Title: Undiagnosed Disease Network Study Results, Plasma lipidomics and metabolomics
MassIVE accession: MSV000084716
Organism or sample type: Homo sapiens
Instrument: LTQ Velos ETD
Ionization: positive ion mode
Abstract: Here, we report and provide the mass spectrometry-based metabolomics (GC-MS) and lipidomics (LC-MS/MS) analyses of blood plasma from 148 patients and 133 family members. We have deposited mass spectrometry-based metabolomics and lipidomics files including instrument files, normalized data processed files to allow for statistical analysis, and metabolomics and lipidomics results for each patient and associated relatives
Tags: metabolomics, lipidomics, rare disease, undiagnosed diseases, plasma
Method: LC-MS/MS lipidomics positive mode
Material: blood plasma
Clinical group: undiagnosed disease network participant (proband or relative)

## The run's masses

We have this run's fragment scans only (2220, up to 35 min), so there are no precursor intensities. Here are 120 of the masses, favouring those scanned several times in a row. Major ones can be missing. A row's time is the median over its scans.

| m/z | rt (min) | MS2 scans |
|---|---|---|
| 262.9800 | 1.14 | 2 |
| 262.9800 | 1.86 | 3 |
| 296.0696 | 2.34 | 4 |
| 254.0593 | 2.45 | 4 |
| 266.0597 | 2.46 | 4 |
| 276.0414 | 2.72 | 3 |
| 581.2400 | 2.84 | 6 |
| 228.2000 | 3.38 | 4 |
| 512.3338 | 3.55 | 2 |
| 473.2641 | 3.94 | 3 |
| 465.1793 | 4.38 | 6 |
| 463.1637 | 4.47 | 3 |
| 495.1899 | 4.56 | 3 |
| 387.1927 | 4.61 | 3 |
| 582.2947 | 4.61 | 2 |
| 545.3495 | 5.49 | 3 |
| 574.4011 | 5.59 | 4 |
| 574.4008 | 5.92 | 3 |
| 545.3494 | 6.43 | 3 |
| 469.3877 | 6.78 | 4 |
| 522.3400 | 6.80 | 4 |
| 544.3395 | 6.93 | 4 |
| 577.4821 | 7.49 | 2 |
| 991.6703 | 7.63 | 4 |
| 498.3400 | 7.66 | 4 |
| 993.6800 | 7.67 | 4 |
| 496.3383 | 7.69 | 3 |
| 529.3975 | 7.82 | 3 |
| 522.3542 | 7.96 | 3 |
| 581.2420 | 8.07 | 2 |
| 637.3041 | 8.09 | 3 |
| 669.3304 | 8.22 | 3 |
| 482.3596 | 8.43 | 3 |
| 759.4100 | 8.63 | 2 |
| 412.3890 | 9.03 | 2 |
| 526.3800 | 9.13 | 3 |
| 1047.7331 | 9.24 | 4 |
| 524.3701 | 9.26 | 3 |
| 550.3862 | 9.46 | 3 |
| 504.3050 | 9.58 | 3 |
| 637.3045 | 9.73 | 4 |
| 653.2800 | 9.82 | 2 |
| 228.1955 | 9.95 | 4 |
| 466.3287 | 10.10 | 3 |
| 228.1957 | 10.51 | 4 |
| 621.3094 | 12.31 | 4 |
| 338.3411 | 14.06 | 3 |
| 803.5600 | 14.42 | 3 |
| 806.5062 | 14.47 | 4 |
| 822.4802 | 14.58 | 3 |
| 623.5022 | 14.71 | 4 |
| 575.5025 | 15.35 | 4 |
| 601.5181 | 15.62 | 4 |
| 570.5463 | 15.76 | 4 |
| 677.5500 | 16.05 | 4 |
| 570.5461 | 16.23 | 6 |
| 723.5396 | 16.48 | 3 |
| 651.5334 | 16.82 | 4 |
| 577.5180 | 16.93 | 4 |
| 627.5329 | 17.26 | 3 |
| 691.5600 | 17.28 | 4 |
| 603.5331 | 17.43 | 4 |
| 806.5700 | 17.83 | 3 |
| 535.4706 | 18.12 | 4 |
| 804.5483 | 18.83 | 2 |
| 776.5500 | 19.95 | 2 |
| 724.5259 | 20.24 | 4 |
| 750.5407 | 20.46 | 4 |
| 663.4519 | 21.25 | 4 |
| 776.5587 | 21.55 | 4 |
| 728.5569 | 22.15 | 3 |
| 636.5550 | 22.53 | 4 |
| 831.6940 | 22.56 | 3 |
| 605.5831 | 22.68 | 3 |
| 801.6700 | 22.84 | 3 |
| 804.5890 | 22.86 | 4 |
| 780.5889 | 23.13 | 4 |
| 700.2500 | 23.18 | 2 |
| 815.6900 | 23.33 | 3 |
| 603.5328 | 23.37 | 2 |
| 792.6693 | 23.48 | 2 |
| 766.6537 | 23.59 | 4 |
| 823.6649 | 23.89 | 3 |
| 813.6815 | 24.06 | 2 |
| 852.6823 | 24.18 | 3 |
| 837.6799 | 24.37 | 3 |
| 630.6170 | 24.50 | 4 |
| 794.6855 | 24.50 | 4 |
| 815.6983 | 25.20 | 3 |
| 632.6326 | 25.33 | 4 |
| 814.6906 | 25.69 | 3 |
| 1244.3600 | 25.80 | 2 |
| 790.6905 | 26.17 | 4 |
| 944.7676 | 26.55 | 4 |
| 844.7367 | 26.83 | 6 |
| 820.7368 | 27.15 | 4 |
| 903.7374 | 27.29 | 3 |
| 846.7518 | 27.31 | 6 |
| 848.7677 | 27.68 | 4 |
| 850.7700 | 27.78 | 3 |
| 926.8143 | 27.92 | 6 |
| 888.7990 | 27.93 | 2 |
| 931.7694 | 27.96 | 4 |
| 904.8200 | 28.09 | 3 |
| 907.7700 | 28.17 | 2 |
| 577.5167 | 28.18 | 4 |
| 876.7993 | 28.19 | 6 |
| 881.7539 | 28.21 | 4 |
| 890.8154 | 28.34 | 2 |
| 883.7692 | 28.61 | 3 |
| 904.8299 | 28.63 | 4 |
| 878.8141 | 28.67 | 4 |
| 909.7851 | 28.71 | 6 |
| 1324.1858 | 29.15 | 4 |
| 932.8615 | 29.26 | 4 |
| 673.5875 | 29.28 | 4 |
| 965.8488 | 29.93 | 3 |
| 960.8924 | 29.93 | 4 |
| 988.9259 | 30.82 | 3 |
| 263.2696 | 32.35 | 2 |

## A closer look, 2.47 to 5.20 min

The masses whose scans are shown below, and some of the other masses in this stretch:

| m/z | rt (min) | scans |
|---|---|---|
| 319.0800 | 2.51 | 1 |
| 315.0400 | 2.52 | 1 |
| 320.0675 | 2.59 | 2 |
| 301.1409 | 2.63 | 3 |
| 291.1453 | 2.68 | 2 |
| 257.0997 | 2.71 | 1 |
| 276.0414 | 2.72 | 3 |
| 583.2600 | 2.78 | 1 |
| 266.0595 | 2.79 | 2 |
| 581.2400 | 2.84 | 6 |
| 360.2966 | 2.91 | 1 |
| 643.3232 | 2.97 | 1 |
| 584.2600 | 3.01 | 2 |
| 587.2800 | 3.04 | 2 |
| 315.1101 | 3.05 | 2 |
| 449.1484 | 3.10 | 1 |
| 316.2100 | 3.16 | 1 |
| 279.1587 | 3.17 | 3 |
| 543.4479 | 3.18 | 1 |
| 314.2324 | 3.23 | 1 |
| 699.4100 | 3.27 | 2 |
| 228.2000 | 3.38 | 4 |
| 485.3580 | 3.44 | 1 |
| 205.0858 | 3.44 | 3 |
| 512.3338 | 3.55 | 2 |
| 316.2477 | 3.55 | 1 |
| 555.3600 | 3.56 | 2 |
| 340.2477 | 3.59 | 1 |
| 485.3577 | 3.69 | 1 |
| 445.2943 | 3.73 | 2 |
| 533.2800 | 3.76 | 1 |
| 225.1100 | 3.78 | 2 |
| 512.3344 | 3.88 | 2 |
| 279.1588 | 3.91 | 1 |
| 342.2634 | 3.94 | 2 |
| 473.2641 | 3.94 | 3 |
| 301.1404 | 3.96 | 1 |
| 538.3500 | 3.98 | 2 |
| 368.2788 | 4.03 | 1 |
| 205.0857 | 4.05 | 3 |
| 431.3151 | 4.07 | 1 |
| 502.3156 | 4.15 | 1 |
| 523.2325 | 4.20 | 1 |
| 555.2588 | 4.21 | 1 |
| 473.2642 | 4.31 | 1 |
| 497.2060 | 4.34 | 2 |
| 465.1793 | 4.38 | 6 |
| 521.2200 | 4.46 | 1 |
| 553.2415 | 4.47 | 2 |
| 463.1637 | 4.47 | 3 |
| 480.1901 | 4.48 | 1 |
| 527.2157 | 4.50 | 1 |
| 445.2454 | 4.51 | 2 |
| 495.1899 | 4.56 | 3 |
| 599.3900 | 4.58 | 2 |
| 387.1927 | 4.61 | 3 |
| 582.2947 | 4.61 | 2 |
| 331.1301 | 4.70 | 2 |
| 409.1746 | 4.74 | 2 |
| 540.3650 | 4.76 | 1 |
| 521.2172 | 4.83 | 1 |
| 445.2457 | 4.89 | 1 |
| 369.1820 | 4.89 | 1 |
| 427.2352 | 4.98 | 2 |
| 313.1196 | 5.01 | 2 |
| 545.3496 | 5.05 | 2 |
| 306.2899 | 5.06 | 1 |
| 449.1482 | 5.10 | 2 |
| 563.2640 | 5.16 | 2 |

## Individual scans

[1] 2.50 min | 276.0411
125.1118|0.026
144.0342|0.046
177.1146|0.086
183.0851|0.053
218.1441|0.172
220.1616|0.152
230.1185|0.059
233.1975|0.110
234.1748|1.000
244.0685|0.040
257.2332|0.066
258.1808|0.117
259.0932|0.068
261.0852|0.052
The ion is C10H11N3NaO3S+. This ion alone may not settle the call. Much of the strong signal is not assigned to this ion.

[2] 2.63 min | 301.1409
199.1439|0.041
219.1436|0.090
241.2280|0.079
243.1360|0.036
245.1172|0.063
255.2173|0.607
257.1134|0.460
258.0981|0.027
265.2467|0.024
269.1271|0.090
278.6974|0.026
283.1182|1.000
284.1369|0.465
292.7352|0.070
Tentative composition C16H22NaO4+. A better scan would help confirm this. Much of the strong signal is not assigned to this ion.

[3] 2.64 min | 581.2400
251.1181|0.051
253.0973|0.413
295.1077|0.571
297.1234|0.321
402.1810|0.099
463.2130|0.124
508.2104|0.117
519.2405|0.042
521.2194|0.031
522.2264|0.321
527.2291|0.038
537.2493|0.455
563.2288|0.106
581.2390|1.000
Likely formula C33H32N4O6 ([M+H]+, ion C33H33N4O6+). Class: Tetrapyrroles and derivatives.
Peak formulas, by exact mass: 251.1181 C16H15N2O+ | 253.0973 C15H13N2O2+ | 295.1077 C17H15N2O3+ | 297.1234 C17H17N2O3+ | 402.1810 C24H24N3O3+ (C9H9NO3 lost) | 508.2104 C32H30NO5+ (CH3N3O lost) | 519.2405 C32H31N4O3+ (CH2O3 lost) | 527.2291 C30H31N4O5+ (C3H2O lost) | 537.2493 C32H33N4O4+ (CO2 lost) | 563.2288 C33H31N4O5+ (H2O lost) | 581.2390 C33H33N4O6+ precursor

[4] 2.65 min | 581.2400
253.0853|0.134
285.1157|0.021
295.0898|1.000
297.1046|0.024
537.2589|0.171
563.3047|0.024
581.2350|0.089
Tentative composition C33H33N4O6+. A better scan would help confirm this.

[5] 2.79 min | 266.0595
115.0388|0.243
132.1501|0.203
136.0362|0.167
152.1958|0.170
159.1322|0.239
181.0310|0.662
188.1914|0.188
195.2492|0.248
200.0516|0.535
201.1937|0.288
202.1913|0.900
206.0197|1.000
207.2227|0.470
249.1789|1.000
The ion is C11H12N3O3S+. A better scan would help confirm this. Much of the strong signal is not assigned to this ion.

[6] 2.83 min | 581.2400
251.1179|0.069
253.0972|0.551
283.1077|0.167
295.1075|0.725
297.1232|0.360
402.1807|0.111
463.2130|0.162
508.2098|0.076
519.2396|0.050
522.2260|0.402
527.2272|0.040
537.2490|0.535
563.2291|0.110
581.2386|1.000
Likely formula C33H32N4O6 ([M+H]+, ion C33H33N4O6+). Class: Tetrapyrroles and derivatives.
Peak formulas, by exact mass: 251.1179 C16H15N2O+ | 253.0972 C15H13N2O2+ | 283.1077 C16H15N2O3+ | 295.1075 C17H15N2O3+ | 297.1232 C17H17N2O3+ | 402.1807 C24H24N3O3+ (C9H9NO3 lost) | 519.2396 C32H31N4O3+ (CH2O3 lost) | 527.2272 C30H31N4O5+ (C3H2O lost) | 537.2490 C32H33N4O4+ (CO2 lost) | 563.2291 C33H31N4O5+ (H2O lost) | 581.2386 C33H33N4O6+ precursor

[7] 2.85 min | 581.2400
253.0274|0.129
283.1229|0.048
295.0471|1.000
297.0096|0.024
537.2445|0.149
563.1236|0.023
Tentative composition C33H33N4O6+. A better scan would help confirm this.
Peak formulas, by exact mass: 283.1229 C20H15N2+

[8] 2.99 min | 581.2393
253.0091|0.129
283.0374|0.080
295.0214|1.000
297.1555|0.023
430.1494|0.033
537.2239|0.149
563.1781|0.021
Tentative composition C33H33N4O6+. A better scan would help confirm this.
Peak formulas, by exact mass: 537.2239 C32H31N3O5+•

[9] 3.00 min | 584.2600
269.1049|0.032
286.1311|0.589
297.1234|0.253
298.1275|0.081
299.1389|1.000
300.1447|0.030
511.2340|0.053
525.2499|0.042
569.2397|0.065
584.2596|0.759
No confident formula. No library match.

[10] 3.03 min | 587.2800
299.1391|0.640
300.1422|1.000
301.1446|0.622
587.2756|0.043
Formula candidates: C27H43N2O12+ 0.20. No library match.

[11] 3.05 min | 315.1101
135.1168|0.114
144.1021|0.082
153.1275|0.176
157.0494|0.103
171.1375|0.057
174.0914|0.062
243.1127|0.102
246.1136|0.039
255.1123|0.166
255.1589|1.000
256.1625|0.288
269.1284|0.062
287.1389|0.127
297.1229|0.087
Low-mass fragments fit 157.0494 C7H9O4+, 153.1275 C10H17O+, 144.1021 C7H14NO2+, 135.1168 C10H15+. No confident formula. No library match.

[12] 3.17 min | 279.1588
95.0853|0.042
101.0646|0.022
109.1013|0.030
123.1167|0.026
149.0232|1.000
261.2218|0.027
Tentatively Dibutyl phthalate, CCCCOC(=O)c1ccccc1C(=O)OCCCC or a related isomer (C16H22O4, [M+H]+). Class: Benzene and substituted derivatives.
Peak formulas, by exact mass: 95.0853 C7H11+ (C9H12O4 lost) | 149.0232 C8H5O3+ (C8H18O lost)

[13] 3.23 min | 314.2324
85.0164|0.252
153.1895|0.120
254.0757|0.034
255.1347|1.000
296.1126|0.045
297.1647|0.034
Tentative composition C17H32NO4+. A better scan would help confirm this. Much of the strong signal is not assigned to this ion.

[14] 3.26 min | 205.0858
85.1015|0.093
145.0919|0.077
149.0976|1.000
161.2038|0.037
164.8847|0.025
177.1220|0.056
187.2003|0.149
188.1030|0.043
Tentative composition C12H13O3+. A better scan would help confirm this.

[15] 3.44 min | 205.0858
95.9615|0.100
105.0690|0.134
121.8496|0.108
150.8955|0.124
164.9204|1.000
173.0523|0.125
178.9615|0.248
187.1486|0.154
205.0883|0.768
Tentative composition C12H13O3+. A better scan would help confirm this.

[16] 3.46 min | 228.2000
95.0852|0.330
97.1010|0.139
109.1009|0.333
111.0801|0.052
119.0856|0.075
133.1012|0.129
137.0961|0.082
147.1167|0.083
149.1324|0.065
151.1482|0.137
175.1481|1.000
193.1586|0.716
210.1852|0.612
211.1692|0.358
No confident formula. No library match.

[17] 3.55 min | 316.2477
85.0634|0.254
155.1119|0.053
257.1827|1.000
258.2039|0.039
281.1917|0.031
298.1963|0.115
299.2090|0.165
Tentative composition C17H34NO4+. A better scan would help confirm this. Much of the strong signal is not assigned to this ion.

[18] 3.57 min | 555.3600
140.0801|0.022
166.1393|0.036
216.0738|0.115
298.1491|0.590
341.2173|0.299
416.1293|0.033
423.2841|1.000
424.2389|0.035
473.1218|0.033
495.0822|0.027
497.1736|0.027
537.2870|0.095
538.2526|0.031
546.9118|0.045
Formula candidates: C27H52N2NaO8+ 0.23. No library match.

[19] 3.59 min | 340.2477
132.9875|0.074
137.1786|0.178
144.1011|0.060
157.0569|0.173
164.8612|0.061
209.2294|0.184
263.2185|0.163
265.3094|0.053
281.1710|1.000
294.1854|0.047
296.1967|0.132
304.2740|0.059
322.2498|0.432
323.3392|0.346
Tentative composition C19H34NO4+. Much of the strong signal is not assigned to this ion.

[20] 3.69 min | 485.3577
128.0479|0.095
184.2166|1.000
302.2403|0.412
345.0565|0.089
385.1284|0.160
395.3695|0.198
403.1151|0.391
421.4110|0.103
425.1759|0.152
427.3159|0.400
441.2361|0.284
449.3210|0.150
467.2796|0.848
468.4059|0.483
The ion is C26H49N2O6+. A better scan would help confirm this. Much of the strong signal is not assigned to this ion.

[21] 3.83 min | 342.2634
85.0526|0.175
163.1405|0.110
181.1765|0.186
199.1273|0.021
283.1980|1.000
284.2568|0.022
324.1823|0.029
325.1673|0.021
Tentative composition C19H36NO4+. A better scan would help confirm this. Much of the strong signal is not assigned to this ion.

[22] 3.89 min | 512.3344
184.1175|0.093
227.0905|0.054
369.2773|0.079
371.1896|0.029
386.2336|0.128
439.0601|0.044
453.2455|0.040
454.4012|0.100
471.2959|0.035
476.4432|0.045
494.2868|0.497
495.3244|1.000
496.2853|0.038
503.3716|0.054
Tentative composition C24H51NO8P+. A better scan would help confirm this. Much of the strong signal is not assigned to this ion.

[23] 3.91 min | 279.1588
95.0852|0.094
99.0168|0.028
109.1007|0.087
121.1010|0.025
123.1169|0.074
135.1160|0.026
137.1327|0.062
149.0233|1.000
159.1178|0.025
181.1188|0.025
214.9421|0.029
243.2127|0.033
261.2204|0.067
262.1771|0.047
Likely formula C16H22O4 ([M+H]+, ion C16H23O4+). Class: Benzene and substituted derivatives.
Peak formulas, by exact mass: 95.0852 C7H11+ (C9H12O4 lost) | 109.1007 C8H13+ (C8H10O4 lost) | 123.1169 C9H15+ (C7H8O4 lost) | 137.1327 C10H17+ (C6H6O4 lost) | 149.0233 C8H5O3+ (C8H18O lost)

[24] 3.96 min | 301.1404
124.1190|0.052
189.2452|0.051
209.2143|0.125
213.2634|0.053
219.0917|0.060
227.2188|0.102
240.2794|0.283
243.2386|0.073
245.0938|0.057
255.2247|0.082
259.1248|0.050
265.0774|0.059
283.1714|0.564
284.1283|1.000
Tentative composition C16H22NaO4+. A better scan would help confirm this. Much of the strong signal is not assigned to this ion.

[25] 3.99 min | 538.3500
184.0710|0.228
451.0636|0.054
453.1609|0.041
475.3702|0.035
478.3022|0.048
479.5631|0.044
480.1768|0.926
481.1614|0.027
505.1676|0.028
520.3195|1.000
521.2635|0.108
The ion is C26H53NO8P+. A better scan would help confirm this.

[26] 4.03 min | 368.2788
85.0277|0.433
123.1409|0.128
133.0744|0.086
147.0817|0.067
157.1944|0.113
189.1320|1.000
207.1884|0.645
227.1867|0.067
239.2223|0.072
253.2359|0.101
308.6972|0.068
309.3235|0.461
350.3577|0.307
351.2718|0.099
Tentative composition C21H38NO4+. Much of the strong signal is not assigned to this ion.

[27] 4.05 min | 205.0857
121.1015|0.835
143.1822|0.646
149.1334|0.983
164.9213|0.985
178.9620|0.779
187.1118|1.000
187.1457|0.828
Tentative composition C12H13O3+. A better scan would help confirm this.

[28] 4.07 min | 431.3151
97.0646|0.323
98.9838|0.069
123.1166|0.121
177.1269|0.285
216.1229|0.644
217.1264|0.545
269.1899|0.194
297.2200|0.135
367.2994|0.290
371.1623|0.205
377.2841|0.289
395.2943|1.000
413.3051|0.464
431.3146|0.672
Likely CC(CCCC(C)C1CCC2C3C(O)CC4=CC(=O)CCC4(C)C3CCC12C)C(=O)O (C27H42O4, [M+H]+). Class: Steroids and steroid derivatives.
Peak formulas, by exact mass: 97.0646 C6H9O+ | 123.1166 C9H15+ | 177.1269 C12H17O+ | 269.1899 C19H25O+ (C8H18O3 lost) | 297.2200 C21H29O+ (C6H14O3 lost) | 367.2994 C26H39O+ (CH2O2 + H2O lost) | 377.2841 C27H37O+ (3 H2O lost) | 395.2943 C27H39O2+ (2 H2O lost) | 413.3051 C27H41O3+ (H2O lost) | 431.3146 C27H43O4+ precursor
Ranked candidates for C27H42O4 [M+H]+: CC(CCCC(C)C1CCC2C3C(O)CC4=CC(=O)CCC4(C)C3CCC12C)C(=O)O (82%) | CC(CCCC(C)C1C(O)CC2C3CC=C4CC(=O)CCC4(C)C3CCC21C)C(=O)O (3%) | not listed (15%)

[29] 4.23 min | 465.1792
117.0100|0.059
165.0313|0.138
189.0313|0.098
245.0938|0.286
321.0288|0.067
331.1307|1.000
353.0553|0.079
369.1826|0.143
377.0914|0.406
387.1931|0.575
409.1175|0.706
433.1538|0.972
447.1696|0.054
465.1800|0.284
Precursor loses CH4O to 433.1538, C4H8 to 409.1175. Formula candidates: C20H35O8P2+ 0.64. Top candidate: [M+H]+ of C20H34O8P2. Assuming C20H35O8P2+: assigned product ions: 447.1696 C20H33O7P2+, 433.1538 C19H31O7P2+, 409.1175 C16H27O8P2+, 377.0914 C15H23O7P2+, 369.1826 C19H30O5P+, 353.0553 C12H19O8P2+, 321.0288 C11H15O7P2+, 245.0938 C11H18O4P+, 189.0313 C7H10O4P+, 165.0313 C5H10O4P+. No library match.

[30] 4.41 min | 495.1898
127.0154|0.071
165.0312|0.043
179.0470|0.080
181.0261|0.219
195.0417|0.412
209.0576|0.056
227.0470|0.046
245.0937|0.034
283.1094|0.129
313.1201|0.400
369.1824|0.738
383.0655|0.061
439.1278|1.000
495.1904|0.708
Precursor loses C4H8 to 439.1278. Formula candidates: C21H37O9P2+ 0.82. Top candidate: [M+H]+ of C21H36O9P2. Assuming C21H37O9P2+: fragments: 439.1278 C17H29O9P2+, 383.0655 C13H21O9P2+, 369.1824 C19H30O5P+, 313.1201 C15H22O5P+, 283.1094 C14H20O4P+, 227.0470 C10H12O4P+, 209.0576 C7H14O5P+, 195.0417 C6H12O5P+, 181.0261 C5H10O5P+, 179.0470 C6H12O4P+, 165.0312 C5H10O4P+, 127.0154 C2H8O4P+. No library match.

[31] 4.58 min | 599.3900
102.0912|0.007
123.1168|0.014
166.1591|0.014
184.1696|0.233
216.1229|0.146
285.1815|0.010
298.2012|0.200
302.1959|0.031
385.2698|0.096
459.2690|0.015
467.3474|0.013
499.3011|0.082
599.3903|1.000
Low-mass fragments fit 166.1591 C11H20N+, 123.1168 C9H15+. Formula candidates: C31H55N2O9+ 0.29. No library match.

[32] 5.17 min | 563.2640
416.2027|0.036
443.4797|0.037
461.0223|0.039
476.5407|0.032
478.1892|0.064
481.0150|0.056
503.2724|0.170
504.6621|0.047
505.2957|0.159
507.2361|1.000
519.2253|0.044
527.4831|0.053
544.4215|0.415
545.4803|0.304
Tentative composition C34H35N4O4+.

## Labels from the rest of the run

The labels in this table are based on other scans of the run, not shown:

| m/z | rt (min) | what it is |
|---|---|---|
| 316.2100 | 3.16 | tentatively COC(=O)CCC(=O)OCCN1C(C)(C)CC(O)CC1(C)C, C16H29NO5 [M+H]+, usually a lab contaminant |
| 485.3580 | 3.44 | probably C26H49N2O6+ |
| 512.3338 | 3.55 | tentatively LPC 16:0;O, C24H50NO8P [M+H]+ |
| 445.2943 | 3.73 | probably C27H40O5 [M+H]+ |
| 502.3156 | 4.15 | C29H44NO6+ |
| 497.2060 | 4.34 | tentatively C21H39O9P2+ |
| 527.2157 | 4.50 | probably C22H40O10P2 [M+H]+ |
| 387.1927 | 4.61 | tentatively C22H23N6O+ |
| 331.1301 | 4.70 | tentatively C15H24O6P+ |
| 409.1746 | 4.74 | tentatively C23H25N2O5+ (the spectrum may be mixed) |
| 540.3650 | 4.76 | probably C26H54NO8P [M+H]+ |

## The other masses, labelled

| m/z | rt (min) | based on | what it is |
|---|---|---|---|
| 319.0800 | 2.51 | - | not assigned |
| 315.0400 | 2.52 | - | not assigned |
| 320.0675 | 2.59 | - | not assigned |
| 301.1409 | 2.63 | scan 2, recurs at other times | tentatively C16H22NaO4+ (the spectrum may be mixed) (perhaps background, or a peak's tail) |
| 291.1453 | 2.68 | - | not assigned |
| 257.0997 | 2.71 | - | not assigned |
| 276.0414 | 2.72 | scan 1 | probably C10H11N3NaO3S+ (the spectrum may be mixed) |
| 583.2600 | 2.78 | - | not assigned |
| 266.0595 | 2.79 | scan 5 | probably C11H12N3O3S+ (the spectrum may be mixed) |
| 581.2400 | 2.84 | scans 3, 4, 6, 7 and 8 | probably C33H32N4O6 [M+H]+ |
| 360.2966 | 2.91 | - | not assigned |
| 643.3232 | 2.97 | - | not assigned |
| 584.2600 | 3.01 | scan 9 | not assigned |
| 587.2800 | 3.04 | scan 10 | not assigned |
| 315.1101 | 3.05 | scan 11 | not assigned |
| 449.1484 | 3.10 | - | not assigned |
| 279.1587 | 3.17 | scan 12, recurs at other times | tentatively Dibutyl phthalate or an isomer, C16H22O4 [M+H]+, usually a lab contaminant (perhaps background, or a peak's tail) |
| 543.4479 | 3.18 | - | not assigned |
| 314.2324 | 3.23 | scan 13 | tentatively C17H32NO4+ (the spectrum may be mixed) |
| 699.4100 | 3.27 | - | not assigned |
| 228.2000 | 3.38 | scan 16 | not assigned |
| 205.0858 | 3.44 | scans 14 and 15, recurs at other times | tentatively C12H13O3+ (perhaps background, or a peak's tail) |
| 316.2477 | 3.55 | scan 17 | tentatively C17H34NO4+ (the spectrum may be mixed) |
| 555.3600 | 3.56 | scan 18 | not assigned |
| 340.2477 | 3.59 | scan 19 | tentatively C19H34NO4+ (the spectrum may be mixed) |
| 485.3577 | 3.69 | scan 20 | probably C26H49N2O6+ (the spectrum may be mixed) |
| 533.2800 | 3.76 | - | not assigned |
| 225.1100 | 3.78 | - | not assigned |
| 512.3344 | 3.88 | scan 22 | tentatively C24H51NO8P+ (the spectrum may be mixed) |
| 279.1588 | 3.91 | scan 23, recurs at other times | probably C16H22O4 [M+H]+ (perhaps background, or a peak's tail) |
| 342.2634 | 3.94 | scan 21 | tentatively C19H36NO4+ (the spectrum may be mixed) |
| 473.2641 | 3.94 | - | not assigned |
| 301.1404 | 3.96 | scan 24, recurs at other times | tentatively C16H22NaO4+ (the spectrum may be mixed) (perhaps background, or a peak's tail) |
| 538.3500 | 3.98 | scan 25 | probably C26H53NO8P+ |
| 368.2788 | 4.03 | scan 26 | tentatively C21H38NO4+ (the spectrum may be mixed) |
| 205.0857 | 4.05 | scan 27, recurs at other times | tentatively C12H13O3+ (perhaps background, or a peak's tail) |
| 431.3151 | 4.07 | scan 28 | likely CC(CCCC(C)C1CCC2C3C(O)CC4=CC(=O)CCC4(C)C3CCC12C)C(=O)O, C27H42O4 [M+H]+ |
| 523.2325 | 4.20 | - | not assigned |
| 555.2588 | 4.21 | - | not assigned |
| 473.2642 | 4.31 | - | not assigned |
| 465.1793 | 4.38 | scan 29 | not assigned |
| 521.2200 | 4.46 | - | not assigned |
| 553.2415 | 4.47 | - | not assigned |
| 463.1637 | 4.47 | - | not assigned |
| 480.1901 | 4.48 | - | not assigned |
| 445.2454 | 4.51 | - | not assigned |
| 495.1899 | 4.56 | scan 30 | not assigned |
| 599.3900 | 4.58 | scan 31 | not assigned |
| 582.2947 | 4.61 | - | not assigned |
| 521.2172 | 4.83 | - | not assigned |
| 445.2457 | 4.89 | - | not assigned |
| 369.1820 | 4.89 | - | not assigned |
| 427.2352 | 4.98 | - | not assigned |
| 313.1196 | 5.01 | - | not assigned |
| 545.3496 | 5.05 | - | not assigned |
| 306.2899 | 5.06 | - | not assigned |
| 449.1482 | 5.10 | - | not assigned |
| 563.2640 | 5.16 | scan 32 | tentatively C34H35N4O4+ |